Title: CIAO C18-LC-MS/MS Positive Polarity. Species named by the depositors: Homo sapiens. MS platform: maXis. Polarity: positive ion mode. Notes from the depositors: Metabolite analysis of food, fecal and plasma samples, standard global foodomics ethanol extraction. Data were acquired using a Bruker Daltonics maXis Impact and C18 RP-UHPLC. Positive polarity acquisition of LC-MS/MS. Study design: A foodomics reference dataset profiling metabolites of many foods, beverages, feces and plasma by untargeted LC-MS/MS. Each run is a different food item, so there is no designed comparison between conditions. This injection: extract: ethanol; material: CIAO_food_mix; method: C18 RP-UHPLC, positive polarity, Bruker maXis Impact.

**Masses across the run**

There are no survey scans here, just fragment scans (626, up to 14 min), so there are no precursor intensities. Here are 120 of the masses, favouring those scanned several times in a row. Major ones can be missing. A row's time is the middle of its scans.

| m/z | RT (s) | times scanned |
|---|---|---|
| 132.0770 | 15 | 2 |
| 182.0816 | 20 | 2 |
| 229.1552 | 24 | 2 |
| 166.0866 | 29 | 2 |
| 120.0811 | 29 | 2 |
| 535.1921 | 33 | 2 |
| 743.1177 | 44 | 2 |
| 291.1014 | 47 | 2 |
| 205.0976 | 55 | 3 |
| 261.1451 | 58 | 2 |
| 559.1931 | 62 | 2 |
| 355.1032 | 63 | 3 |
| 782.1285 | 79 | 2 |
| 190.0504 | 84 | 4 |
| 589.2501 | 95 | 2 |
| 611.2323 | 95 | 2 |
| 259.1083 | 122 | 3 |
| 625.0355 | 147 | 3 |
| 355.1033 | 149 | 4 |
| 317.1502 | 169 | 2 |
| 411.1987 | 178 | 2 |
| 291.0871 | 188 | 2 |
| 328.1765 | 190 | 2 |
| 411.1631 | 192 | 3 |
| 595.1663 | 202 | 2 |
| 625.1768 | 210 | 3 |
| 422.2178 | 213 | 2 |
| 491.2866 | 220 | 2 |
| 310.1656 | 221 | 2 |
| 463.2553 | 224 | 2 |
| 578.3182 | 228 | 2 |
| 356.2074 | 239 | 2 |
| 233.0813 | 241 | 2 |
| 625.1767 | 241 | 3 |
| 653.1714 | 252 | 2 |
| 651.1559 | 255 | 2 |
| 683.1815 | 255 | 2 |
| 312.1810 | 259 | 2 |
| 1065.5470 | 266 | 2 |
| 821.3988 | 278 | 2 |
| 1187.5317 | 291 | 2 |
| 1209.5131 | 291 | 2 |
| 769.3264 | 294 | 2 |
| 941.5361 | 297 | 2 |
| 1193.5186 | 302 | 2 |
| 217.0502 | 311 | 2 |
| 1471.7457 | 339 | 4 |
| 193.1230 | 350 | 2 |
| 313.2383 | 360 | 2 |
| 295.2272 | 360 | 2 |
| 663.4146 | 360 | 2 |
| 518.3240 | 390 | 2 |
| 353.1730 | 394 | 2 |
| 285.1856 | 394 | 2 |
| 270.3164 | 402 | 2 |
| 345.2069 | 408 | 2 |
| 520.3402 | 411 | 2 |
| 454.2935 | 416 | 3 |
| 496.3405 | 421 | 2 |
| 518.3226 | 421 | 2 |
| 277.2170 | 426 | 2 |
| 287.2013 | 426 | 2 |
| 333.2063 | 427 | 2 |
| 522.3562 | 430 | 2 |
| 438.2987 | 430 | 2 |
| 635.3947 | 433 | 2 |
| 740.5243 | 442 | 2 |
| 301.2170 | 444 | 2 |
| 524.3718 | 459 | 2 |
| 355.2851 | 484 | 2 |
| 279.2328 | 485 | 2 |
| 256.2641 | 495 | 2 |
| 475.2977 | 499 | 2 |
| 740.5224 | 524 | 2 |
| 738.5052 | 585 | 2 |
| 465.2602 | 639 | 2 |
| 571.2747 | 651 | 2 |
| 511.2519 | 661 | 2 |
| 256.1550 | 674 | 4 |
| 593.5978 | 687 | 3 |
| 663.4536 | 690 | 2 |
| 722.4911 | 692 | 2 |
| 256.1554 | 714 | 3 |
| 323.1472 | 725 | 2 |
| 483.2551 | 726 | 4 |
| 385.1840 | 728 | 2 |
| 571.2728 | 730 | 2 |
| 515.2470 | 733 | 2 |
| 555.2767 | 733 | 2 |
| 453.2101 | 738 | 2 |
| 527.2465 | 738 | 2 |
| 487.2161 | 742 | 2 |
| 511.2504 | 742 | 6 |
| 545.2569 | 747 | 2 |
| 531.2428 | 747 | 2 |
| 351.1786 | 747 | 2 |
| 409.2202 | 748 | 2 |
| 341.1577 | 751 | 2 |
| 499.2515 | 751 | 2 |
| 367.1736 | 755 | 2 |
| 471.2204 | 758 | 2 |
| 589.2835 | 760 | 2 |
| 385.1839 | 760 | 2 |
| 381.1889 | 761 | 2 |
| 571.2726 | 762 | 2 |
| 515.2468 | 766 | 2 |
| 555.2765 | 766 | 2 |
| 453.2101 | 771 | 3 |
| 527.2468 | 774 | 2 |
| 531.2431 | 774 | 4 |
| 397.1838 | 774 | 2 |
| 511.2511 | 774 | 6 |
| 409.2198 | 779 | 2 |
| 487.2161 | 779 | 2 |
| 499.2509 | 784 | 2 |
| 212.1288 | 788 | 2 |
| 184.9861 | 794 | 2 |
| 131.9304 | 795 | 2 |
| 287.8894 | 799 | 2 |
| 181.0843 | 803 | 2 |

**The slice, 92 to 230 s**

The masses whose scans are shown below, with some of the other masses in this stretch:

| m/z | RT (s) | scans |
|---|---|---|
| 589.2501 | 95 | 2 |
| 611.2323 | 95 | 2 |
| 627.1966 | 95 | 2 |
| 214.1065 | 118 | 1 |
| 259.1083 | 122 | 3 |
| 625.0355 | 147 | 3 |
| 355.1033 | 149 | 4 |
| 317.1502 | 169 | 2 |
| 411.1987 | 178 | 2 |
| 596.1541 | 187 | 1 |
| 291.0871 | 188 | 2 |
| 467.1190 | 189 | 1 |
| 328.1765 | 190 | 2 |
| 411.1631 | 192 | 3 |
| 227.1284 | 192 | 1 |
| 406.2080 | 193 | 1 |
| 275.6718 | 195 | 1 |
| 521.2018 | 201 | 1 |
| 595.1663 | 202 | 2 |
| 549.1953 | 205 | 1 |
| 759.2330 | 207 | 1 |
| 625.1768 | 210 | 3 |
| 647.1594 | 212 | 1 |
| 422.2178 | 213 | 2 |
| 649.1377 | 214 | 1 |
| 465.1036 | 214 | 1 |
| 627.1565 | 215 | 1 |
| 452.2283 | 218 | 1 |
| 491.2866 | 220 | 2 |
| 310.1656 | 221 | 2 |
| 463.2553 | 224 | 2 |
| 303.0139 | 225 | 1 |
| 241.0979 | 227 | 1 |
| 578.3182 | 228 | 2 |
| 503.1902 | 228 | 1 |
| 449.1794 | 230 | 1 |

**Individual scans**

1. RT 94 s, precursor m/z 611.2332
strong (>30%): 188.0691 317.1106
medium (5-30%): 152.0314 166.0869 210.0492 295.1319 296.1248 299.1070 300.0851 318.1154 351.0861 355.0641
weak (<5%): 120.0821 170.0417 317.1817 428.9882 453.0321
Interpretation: Composition C28H36N4NaO10+; not identified further. Estimated probability 0.98. Likely class: Carboxylic acids and derivatives.
Peak assignments: 120.0821 C8H10N+ | 166.0869 C9H12NO2+ | 188.0691 C9H11NNaO2+ | 210.0492 C6H9N3NaO4+ | 295.1319 C17H20NaO3+ | 296.1248 C13H18N3O5+ | 299.1070 C21H15O2+ | 317.1106 C11H17N4O7+ | 317.1817 C11H26N4NaO5+ | 351.0861 C18H16NaO6+ | 355.0641 C13H16NaO10+

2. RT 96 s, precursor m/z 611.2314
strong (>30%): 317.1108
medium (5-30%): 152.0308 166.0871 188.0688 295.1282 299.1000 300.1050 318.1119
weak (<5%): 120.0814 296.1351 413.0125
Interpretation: Composition C28H36N4NaO10+; not identified further. Estimated probability 0.98. Likely class: Carboxylic acids and derivatives.
Peak assignments: 166.0871 C9H12NO2+ | 188.0688 C9H11NNaO2+ | 295.1282 C12H20N2NaO5+ | 299.1000 C11H15N4O6+

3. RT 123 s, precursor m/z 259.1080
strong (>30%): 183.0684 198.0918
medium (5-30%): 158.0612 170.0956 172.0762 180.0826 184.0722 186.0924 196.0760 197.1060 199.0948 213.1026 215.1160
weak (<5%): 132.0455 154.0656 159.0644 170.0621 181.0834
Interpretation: Ion C14H15N2O3+, likely [M+H]+ of C14H14N2O3; structure open. Estimated probability 0.98.
Candidates for C14H14N2O3 [M+H]+, with the chance of each: O=C(O)c1nc2ccccc2c(O)c1C1CCCN1 (0.10) | not listed (0.90)
Peak assignments: 132.0455 C8H6NO+ | 158.0612 C10H8NO+ | 172.0762 C11H10NO+ loss of C3H5NO2 | 183.0684 C12H9NO+• | 186.0924 C12H12NO+ loss of C2H3NO2 | 196.0760 C13H10NO+ loss of CH5NO2 | 198.0918 C13H12NO+ loss of CH3NO2 | 213.1026 C13H13N2O+ loss of CH2O2

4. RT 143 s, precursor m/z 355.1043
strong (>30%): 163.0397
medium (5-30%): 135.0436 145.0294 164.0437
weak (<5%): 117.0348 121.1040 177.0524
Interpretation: Neutral formula C16H18O9 ([M+H]+); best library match Chlorogenic Acid, SMILES O=C(C=Cc1ccc(O)c(O)c1)OC1CC(O)(C(=O)O)CC(O)C1O. Alternative with the same formula: Cryptochlorogenic acid (O=C(C=Cc1ccc(O)c(O)c1)OC1C(O)CC(O)(C(=O)O)CC1O). (Organooxygen compounds).
Peak assignments: 117.0348 C8H5O+ | 145.0294 C9H5O2+ | 163.0397 C9H7O3+

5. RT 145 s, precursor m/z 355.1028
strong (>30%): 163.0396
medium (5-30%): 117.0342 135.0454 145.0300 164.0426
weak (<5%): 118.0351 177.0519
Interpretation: C16H18O9, seen as [M+H]+. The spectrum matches Chlorogenic Acid, O=C(C=Cc1ccc(O)c(O)c1)OC1CC(O)(C(=O)O)CC(O)C1O (MSI level 2). Alternative with the same formula: Cryptochlorogenic acid (O=C(C=Cc1ccc(O)c(O)c1)OC1C(O)CC(O)(C(=O)O)CC1O). Class: Organooxygen compounds.
Peak assignments: 117.0342 C8H5O+ | 135.0454 C8H7O2+ | 145.0300 C9H5O2+ | 163.0396 C9H7O3+

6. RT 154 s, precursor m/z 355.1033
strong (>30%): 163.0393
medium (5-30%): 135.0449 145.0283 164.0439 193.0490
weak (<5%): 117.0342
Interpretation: Level 2: Chlorogenic Acid | C16H18O9 | [M+H]+ | O=C(C=Cc1ccc(O)c(O)c1)OC1CC(O)(C(=O)O)CC(O)C1O Could also be Cryptochlorogenic acid (O=C(C=Cc1ccc(O)c(O)c1)OC1C(O)CC(O)(C(=O)O)CC1O). (Organic oxygen compounds / Organooxygen compounds).
Peak assignments: 117.0342 C8H5O+ | 135.0449 C8H7O2+ | 145.0283 C9H5O2+ | 163.0393 C9H7O3+

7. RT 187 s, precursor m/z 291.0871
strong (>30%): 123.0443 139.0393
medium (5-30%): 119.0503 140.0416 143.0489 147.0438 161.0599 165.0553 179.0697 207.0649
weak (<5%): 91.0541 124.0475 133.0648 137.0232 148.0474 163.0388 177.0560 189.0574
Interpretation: Neutral formula C15H14O6 ([M+H]+); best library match epicatechin, SMILES Oc1cc(O)c2c(c1)OC(c1ccc(O)c(O)c1)C(O)C2. Ambiguous: 3`,4,4`,5,7-Pentahydroxyflavan (Oc1cc(O)c2c(c1)OC(c1ccc(O)c(O)c1)CC2O) fits too. Belongs to Phenylpropanoids and polyketides > Flavonoids.
Peak assignments: 119.0503 C8H7O+ | 123.0443 C7H7O2+ | 133.0648 C9H9O+ | 137.0232 C7H5O3+ | 139.0393 C7H7O3+ | 143.0489 C10H7O+ | 147.0438 C9H7O2+ | 161.0599 C10H9O2+ | 163.0388 C9H7O3+ | 165.0553 C9H9O3+ | 177.0560 C10H9O3+

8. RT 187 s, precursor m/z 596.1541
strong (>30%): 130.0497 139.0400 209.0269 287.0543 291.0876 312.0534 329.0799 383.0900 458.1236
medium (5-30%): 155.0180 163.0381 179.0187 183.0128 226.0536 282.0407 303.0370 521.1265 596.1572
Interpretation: Ion C25H30N3O12S+, likely [M+H]+ of C25H29N3O12S; structure open. Estimated probability 0.94. Likely class: Carboxylic acids and derivatives.
Candidates for C25H29N3O12S [M+H]+, with the chance of each: NC(CCC(=O)NC(CSc1cc(C2Oc3cc(O)cc(O)c3CC2O)cc(O)c1O)C(=O)NCC(=O)O)C(=O)O (in silico) (0.08) | NC(CCC(=O)NC(CSc1c(C2Oc3cc(O)cc(O)c3CC2O)ccc(O)c1O)C(=O)NCC(=O)O)C(=O)O (in silico) (0.07) | not listed (0.85)
Peak assignments: 130.0497 C5H8NO3+ | 139.0400 C7H7O3+ | 163.0381 C7H5N3O2+• | 179.0187 C5H7O7+ | 303.0370 C11H11O10+ | 383.0900 C19H15N2O7+ | 458.1236 C18H24N3O9S+ | 521.1265 C23H25N2O10S+ loss of C2H5NO2 | 596.1572 precursor

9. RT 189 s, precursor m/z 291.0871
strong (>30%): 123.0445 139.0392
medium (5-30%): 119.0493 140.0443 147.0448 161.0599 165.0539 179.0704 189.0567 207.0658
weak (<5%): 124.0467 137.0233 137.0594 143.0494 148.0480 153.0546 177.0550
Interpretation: Putatively epicatechin (C15H14O6, [M+H]+): Oc1cc(O)c2c(c1)OC(c1ccc(O)c(O)c1)C(O)C2 Could also be 3`,4,4`,5,7-Pentahydroxyflavan (Oc1cc(O)c2c(c1)OC(c1ccc(O)c(O)c1)CC2O). Compound class: Phenylpropanoids and polyketides > Flavonoids.
Peak assignments: 119.0493 C8H7O+ | 123.0445 C7H7O2+ | 137.0233 C7H5O3+ | 139.0392 C7H7O3+ | 143.0494 C10H7O+ | 147.0448 C9H7O2+ | 153.0546 C8H9O3+ | 161.0599 C10H9O2+ | 177.0550 C10H9O3+ | 179.0704 C10H11O3+ | 207.0658 C11H11O4+ loss of C4H4O2

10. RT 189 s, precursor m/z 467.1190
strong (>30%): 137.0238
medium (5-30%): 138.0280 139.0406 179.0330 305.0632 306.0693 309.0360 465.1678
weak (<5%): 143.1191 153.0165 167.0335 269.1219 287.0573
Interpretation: Ion C21H23O12+, likely [M+H]+ of C21H22O12; structure open. This scan alone may not settle the call. Estimated probability 0.90.
Peak assignments: 137.0238 C7H5O3+ | 287.0573 C15H11O6+

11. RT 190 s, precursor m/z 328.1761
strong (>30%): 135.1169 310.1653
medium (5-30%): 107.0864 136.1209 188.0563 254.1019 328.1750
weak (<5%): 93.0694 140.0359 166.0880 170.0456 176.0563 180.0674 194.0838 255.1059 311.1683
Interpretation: Ion C16H26NO6+, likely [M+H]+ of C16H25NO6; structure open. Estimated probability 0.87.
Peak assignments: 93.0694 C7H9+ | 107.0864 C8H11+ | 135.1169 C10H15+ | 176.0563 C6H10NO5+ | 188.0563 C7H10NO5+ | 310.1653 C16H24NO5+ loss of H2O | 328.1750 precursor

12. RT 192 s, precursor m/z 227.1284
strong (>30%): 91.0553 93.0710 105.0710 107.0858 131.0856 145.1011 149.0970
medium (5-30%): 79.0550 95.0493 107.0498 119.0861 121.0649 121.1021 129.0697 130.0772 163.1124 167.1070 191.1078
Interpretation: Putatively 12-hydroxyjasmonic acid (C12H18O4, [M+H]+): C1(CC(=O)O)CCC(=O)C1CC=CCCO. (Lipids and lipid-like molecules > Fatty Acyls).
Peak assignments: 79.0550 C6H7+ | 91.0553 C7H7+ | 93.0710 C7H9+ | 95.0493 C6H7O+ | 105.0710 C8H9+ | 107.0498 C7H7O+ | 107.0858 C8H11+ | 119.0861 C9H11+ | 121.0649 C8H9O+ | 121.1021 C9H13+ | 129.0697 C10H9+ | 131.0856 C10H11+ | 145.1011 C11H13+ | 149.0970 C10H13O+ loss of C2H6O3 | 163.1124 C11H15O+ loss of CH2O2 + H2O | 167.1070 C10H15O2+ loss of C2H4O2 | 191.1078 C12H15O2+ loss of 2 H2O

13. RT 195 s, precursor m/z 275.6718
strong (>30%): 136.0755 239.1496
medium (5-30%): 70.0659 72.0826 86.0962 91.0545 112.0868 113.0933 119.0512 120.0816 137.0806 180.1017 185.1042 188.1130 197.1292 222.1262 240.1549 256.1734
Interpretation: Low-mass fragments fit 70.0659 C4H8N+.

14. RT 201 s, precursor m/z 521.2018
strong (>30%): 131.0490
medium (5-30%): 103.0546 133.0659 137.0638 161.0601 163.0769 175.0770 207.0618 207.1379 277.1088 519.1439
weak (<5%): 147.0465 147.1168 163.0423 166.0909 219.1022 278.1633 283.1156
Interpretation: Composition C26H33O11+; not identified further. Estimated probability 1.00.
Peak assignments: 103.0546 C8H7+ | 131.0490 C9H7O+ | 133.0659 C9H9O+ | 147.1168 C11H15+ | 161.0601 C10H9O2+ | 163.0769 C10H11O2+ | 175.0770 C11H11O2+ | 207.1379 C13H19O2+ | 277.1088 C15H17O5+

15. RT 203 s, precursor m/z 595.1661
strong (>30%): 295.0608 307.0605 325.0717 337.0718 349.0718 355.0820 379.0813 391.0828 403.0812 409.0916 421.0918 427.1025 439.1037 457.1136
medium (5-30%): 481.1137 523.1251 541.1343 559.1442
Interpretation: C27H30O15, seen as [M+H]+. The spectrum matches Vicenin 2, O=c1cc(-c2ccc(O)cc2)oc2c(C3OC(CO)C(O)C(O)C3O)c(O)c(C3OC(CO)C(O)C(O)C3O)c(O)c12 (MSI level 2). Alternative with the same formula: 5,7-dihydroxy-3-(4-hydroxyphenyl)-6,8-bis[3,4,5-trihydroxy-6-(hydroxymethyl)oxan-2-yl]chromen-4-one (O=c1c(-c2ccc(O)cc2)coc2c(C3OC(CO)C(O)C(O)C3O)c(O)c(C3OC(CO)C(O)C(O)C3O)c(O)c12). Class: Phenylpropanoids and polyketides / Flavonoids.
Peak assignments: 295.0608 C17H11O5+ | 307.0605 C18H11O5+ | 325.0717 C18H13O6+ | 337.0718 C19H13O6+ | 355.0820 C19H15O7+ | 427.1025 C22H19O9+ | 457.1136 C23H21O10+ | 481.1137 C25H21O10+ | 523.1251 C27H23O11+ | 541.1343 C27H25O12+ loss of 3 H2O

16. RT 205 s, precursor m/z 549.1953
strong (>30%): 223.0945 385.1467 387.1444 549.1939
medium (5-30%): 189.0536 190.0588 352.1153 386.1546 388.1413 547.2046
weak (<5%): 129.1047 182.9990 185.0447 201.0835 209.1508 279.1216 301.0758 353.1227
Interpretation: Composition C25H34NaO12+; not identified further. Estimated probability 0.94.
Peak assignments: 185.0447 C8H9O5+ | 189.0536 C9H10NaO3+ | 223.0945 C10H16NaO4+ | 279.1216 C13H20NaO5+ | 353.1227 C15H22NaO8+ | 549.1939 precursor

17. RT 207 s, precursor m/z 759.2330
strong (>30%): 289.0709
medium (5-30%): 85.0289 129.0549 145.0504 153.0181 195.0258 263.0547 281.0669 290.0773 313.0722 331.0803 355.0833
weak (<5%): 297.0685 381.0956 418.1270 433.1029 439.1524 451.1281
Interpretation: Ion C33H43O20+, likely [M+H]+ of C33H42O20; structure open. Estimated probability 0.81.
Peak assignments: 85.0289 C4H5O2+ | 129.0549 C6H9O3+ | 145.0504 C6H9O4+ | 153.0181 C7H5O4+ | 281.0669 C13H13O7+ | 289.0709 C15H13O6+ | 313.0722 C17H13O6+ | 355.0833 C19H15O7+

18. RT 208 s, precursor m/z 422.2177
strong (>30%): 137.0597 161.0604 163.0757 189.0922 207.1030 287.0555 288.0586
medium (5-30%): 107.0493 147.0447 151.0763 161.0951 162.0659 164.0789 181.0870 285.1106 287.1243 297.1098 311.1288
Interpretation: Ion C22H32NO7+, likely [M+NH4]+ of C22H28O7; structure open. Estimated probability 0.95.
Peak assignments: 107.0493 C7H7O+ | 137.0597 C8H9O2+ | 147.0447 C9H7O2+ | 151.0763 C9H11O2+ | 161.0604 C10H9O2+ | 163.0757 C10H11O2+ | 181.0870 C10H13O3+ | 189.0922 C12H13O2+ | 207.1030 C12H15O3+ | 311.1288 C19H19O4+

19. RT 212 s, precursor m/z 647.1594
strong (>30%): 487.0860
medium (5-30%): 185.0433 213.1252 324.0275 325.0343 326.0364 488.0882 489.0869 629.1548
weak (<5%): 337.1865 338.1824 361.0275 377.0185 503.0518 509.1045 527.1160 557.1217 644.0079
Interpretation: Tentatively Cc1cc(-c2oc3cc(O)cc(O)c3c(=O)c2OC2OC(CO)C(O)C(O)C2O)ccc1OC1OC(CO)C(O)C(O)C1O or a related isomer (C28H32O16, [M+Na]+). Estimated probability 0.51. Likely class: Flavonoids.
Peak assignments: 185.0433 C6H10NaO5+ | 213.1252 C13H18NaO+ | 487.0860 C21H20NaO12+ | 489.0869 C17H22NaO15+

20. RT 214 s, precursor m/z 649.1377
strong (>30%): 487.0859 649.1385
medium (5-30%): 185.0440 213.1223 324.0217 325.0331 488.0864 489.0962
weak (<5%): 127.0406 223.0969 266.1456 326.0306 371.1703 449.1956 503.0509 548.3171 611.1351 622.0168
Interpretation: Tentatively q-Gal-glu, O=c1c(OC2OC(CO)C(O)C(O)C2O)c(-c2ccc(O)c(O)c2)oc2cc(OC3OC(CO)C(O)C(O)C3O)cc(O)c12 or a related isomer (C27H30O17, [M+Na]+). Estimated probability 0.51. Likely class: Flavonoids. This scan alone may not settle the call.
Peak assignments: 325.0331 C15H10NaO7+ | 487.0859 C21H20NaO12+ | 649.1385 precursor

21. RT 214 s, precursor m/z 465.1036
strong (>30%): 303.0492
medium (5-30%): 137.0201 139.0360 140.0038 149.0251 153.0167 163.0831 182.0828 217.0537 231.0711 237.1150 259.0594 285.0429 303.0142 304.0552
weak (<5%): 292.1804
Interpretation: Composition C21H21O12+; not identified further.

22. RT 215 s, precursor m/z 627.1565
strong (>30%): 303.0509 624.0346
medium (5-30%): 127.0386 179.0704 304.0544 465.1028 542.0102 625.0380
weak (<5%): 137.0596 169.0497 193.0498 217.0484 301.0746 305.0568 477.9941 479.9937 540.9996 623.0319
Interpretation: Elutes with scan 20, and the two masses fit one molecule, C27H30O17, as [M+Na]+ there and [M+H]+ here. So this ion is probably C27H31O17+.
Candidates, with the chance of each: Delphinidin 3,5-diglucoside, OCC1OC(Oc2cc3c(OC4OC(CO)C(O)C(O)C4O)cc(O)cc3[o+]c2-c2cc(O)c(O)c(O)c2)C(O)C(O)C1O as [M]+ (0.13) | q-Gal-glu, O=c1c(OC2OC(CO)C(O)C(O)C2O)c(-c2ccc(O)c(O)c2)oc2cc(OC3OC(CO)C(O)C(O)C3O)cc(O)c12 as [M+H]+ (0.08) | not listed (0.79)
Peak assignments: 127.0386 C6H7O3+ | 179.0704 C10H11O3+ | 303.0509 C15H11O7+ | 465.1028 C21H21O12+

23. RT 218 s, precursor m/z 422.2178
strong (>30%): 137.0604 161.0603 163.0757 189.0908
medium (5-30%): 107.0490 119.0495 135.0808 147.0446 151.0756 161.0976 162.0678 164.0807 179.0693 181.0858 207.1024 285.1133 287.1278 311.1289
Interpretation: Ion C22H32NO7+, likely [M+NH4]+ of C22H28O7; structure open. Estimated probability 0.98.
Peak assignments: 107.0490 C7H7O+ | 119.0495 C8H7O+ | 135.0808 C9H11O+ | 137.0604 C8H9O2+ | 147.0446 C9H7O2+ | 151.0756 C9H11O2+ | 161.0603 C10H9O2+ | 161.0976 C11H13O+ | 162.0678 C10H10O2+• | 163.0757 C10H11O2+ | 181.0858 C10H13O3+ | 189.0908 C12H13O2+ | 207.1024 C12H15O3+ | 287.1278 C17H19O4+ | 311.1289 C19H19O4+

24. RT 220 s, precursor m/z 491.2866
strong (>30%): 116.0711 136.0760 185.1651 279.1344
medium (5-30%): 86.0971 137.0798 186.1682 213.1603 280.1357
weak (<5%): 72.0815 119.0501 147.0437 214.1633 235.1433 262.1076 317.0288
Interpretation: Ion C25H39N4O6+, likely [M+H]+ of C25H38N4O6; structure open. Estimated probability 1.00. Likely class: Polypeptides.
Candidates for C25H38N4O6 [M+H]+, with the chance of each: CC(C)CC(N)C(=O)NC(C(=O)NC(Cc1ccc(O)cc1)C(=O)N1CCCC1C(=O)O)C(C)C (in silico) (0.08) | CCC(C)C(N)C(=O)NC(C(=O)NC(Cc1ccc(O)cc1)C(=O)N1CCCC1C(=O)O)C(C)C (in silico) (0.03) | not listed (0.89)
Peak assignments: 86.0971 C5H12N+ | 116.0711 C5H10NO2+ | 136.0760 C8H10NO+ | 185.1651 C10H21N2O+ | 213.1603 C11H21N2O2+ | 279.1344 C14H19N2O4+

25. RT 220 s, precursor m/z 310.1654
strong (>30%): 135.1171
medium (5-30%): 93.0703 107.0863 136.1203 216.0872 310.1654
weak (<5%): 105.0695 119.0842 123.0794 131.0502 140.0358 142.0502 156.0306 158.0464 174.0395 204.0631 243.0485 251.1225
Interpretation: Ion formula probably C16H24NO5+. Estimated probability 0.53.
Peak assignments: 93.0703 C7H9+ | 107.0863 C8H11+ | 131.0502 C9H7O+ | 135.1171 C10H15+ | 216.0872 C9H14NO5+ loss of C7H10 | 310.1654 precursor

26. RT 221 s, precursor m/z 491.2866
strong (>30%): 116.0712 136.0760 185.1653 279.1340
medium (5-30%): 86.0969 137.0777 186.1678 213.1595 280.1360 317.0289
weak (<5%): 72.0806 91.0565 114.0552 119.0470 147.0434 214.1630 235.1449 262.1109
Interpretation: Ion C25H39N4O6+, likely [M+H]+ of C25H38N4O6; structure open. Estimated probability 1.00. Likely class: Polypeptides.
Candidates for C25H38N4O6 [M+H]+, with the chance of each: CC(C)CC(N)C(=O)NC(C(=O)NC(Cc1ccc(O)cc1)C(=O)N1CCCC1C(=O)O)C(C)C (in silico) (0.08) | CCC(C)C(N)C(=O)NC(C(=O)NC(Cc1ccc(O)cc1)C(=O)N1CCCC1C(=O)O)C(C)C (in silico) (0.03) | not listed (0.89)
Peak assignments: 86.0969 C5H12N+ | 116.0712 C5H10NO2+ | 136.0760 C8H10NO+ | 185.1653 C10H21N2O+ | 279.1340 C14H19N2O4+

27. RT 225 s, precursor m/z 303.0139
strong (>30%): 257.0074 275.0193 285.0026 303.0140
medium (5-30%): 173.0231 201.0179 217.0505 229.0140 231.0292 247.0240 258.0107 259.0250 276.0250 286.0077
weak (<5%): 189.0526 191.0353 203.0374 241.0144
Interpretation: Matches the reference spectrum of Ellagic acid. Formula C14H6O8, ion [M+H]+, structure Oc1cc2c(=O)oc3c(O)c(O)cc4c(=O)oc(c1O)c2c34. Compound class: Tannins.
Peak assignments: 231.0292 C12H7O5+ loss of C2O3 | 247.0240 C12H7O6+ loss of C2O2 | 259.0250 C13H7O6+ loss of CO2 | 275.0193 C13H7O7+ loss of CO | 303.0140 precursor

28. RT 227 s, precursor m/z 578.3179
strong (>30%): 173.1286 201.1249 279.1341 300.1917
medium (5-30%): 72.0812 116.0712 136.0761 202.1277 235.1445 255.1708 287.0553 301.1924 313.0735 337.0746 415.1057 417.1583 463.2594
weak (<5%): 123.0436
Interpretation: Ion C28H44N5O8+, likely [M+H]+ of C28H43N5O8; structure open. Estimated probability 0.89. Likely class: Carboxylic acids and derivatives.
Candidates for C28H43N5O8 [M+H]+, with the chance of each: CC(C)CC(NC(=O)C(N)CO)C(=O)NC(C(=O)NC(Cc1ccc(O)cc1)C(=O)N1CCCC1C(=O)O)C(C)C (in silico) (0.10) | not listed (0.90)
Peak assignments: 72.0812 C4H10N+ | 116.0712 C5H10NO2+ | 136.0761 C8H10NO+ | 173.1286 C8H17N2O2+ | 201.1249 C9H17N2O3+ | 235.1445 C13H19N2O2+ | 255.1708 C13H23N2O3+ | 287.0553 C15H11O6+ | 300.1917 C14H26N3O4+

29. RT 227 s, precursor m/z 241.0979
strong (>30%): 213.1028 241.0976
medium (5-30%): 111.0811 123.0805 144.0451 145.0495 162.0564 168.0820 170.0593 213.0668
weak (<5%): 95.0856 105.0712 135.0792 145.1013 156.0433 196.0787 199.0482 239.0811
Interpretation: Ion formula probably C14H13N2O2+. Estimated probability 0.80.
Candidates for C14H12N2O2 [M+H]+, with the chance of each: 2-propan-2-yl-3H-benzo[e]benzimidazole-4,5-dione, CC(C)c1nc2c([nH]1)C(=O)C(=O)c1ccccc1-2 (0.13) | O=Cc1ccc(-c2ccccc2C2=NCCN2)o1 (0.06) | not listed (0.81)
Peak assignments: 105.0712 C8H9+ | 144.0451 C9H6NO+ loss of C5H7NO | 145.1013 C11H13+ loss of C3N2O2 | 162.0564 C9H8NO2+ loss of C5H5N | 168.0820 C12H10N+ loss of C2H3NO2 | 213.0668 C12H9N2O2+ loss of C2H4 | 213.1028 C13H13N2O+ loss of CO | 241.0976 precursor

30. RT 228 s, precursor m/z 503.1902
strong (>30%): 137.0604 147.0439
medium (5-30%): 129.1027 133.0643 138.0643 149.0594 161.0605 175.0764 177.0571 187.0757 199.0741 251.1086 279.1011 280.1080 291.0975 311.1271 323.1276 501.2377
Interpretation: Ion formula probably C26H31O10+. This scan alone may not settle the call. Estimated probability 0.72.
Peak assignments: 137.0604 C8H9O2+ | 147.0439 C9H7O2+ | 149.0594 C9H9O2+ | 161.0605 C10H9O2+ | 175.0764 C11H11O2+ | 187.0757 C12H11O2+ | 251.1086 C17H15O2+

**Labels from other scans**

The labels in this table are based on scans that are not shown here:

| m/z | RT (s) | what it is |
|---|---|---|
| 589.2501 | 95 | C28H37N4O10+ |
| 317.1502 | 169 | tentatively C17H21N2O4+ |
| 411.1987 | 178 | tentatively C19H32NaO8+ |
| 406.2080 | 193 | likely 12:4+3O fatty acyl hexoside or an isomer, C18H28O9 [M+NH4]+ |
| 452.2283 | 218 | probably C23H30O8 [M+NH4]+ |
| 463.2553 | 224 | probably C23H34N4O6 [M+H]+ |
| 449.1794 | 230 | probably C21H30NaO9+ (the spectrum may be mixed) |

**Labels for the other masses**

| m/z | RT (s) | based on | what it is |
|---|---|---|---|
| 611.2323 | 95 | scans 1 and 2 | C28H36N4NaO10+ |
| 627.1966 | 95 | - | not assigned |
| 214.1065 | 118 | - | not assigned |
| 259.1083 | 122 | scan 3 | probably C14H14N2O3 [M+H]+ |
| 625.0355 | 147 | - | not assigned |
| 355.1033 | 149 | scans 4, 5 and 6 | putatively Chlorogenic Acid or an isomer, C16H18O9 [M+H]+ |
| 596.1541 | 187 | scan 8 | probably C25H29N3O12S [M+H]+ |
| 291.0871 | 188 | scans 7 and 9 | putatively epicatechin or an isomer, C15H14O6 [M+H]+ |
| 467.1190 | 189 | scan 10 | probably C21H22O12 [M+H]+ |
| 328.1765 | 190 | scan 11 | probably C16H25NO6 [M+H]+ |
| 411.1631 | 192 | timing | probably [M+Na]+ of the molecule that gives 406.2080 (likely 12:4+3O fatty acyl hexoside or an isomer) |
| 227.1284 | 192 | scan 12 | putatively 12-hydroxyjasmonic acid, C12H18O4 [M+H]+ |
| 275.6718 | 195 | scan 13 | not assigned |
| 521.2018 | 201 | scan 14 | C26H33O11+ |
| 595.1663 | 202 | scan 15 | putatively Vicenin 2 or an isomer, C27H30O15 [M+H]+ |
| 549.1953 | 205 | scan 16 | C25H34NaO12+ |
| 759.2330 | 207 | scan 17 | probably C33H42O20 [M+H]+ |
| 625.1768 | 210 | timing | probably [M+H]+ of the molecule that gives 647.1594 (C28H32O16) |
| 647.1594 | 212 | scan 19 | tentatively Cc1cc(-c2oc3cc(O)cc(O)c3c(=O)c2OC2OC(CO)C(O)C(O)C2O)ccc1OC1OC(CO)C(O)C(O)C1O or an isomer, C28H32O16 [M+Na]+ |
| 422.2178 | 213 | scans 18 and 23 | probably C22H28O7 [M+NH4]+ |
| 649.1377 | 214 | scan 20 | tentatively q-Gal-glu or an isomer, C27H30O17 [M+Na]+ |
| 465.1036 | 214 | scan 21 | probably C21H21O12+ |
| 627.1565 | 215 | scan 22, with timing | probably [M+H]+ of the molecule that gives 649.1377 (tentatively q-Gal-glu or an isomer) |
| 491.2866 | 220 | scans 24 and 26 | probably C25H38N4O6 [M+H]+ |
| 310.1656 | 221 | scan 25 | tentatively C16H24NO5+ |
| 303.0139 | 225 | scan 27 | putatively Ellagic acid, C14H6O8 [M+H]+ |
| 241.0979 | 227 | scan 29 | tentatively C14H13N2O2+ |
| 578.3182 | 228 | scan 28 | probably C28H43N5O8 [M+H]+ |
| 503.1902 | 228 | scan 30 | tentatively C26H31O10+ |

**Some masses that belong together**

- At 193 s, 2 masses probably come from one molecule, likely 12:4+3O fatty acyl hexoside or an isomer (C18H28O9): 406.2080 [M+NH4]+ and 411.1631 [M+Na]+.
- At 212 s, 2 masses probably come from one molecule, tentatively Cc1cc(-c2oc3cc(O)cc(O)c3c(=O)c2OC2OC(CO)C(O)C(O)C2O)ccc1OC1OC(CO)C(O)C(O)C1O or an isomer (C28H32O16): 647.1594 [M+Na]+ and 625.1768 [M+H]+.
- At 214 s, 2 masses probably come from one molecule, tentatively q-Gal-glu or an isomer (C27H30O17): 649.1377 [M+Na]+ and 627.1565 [M+H]+.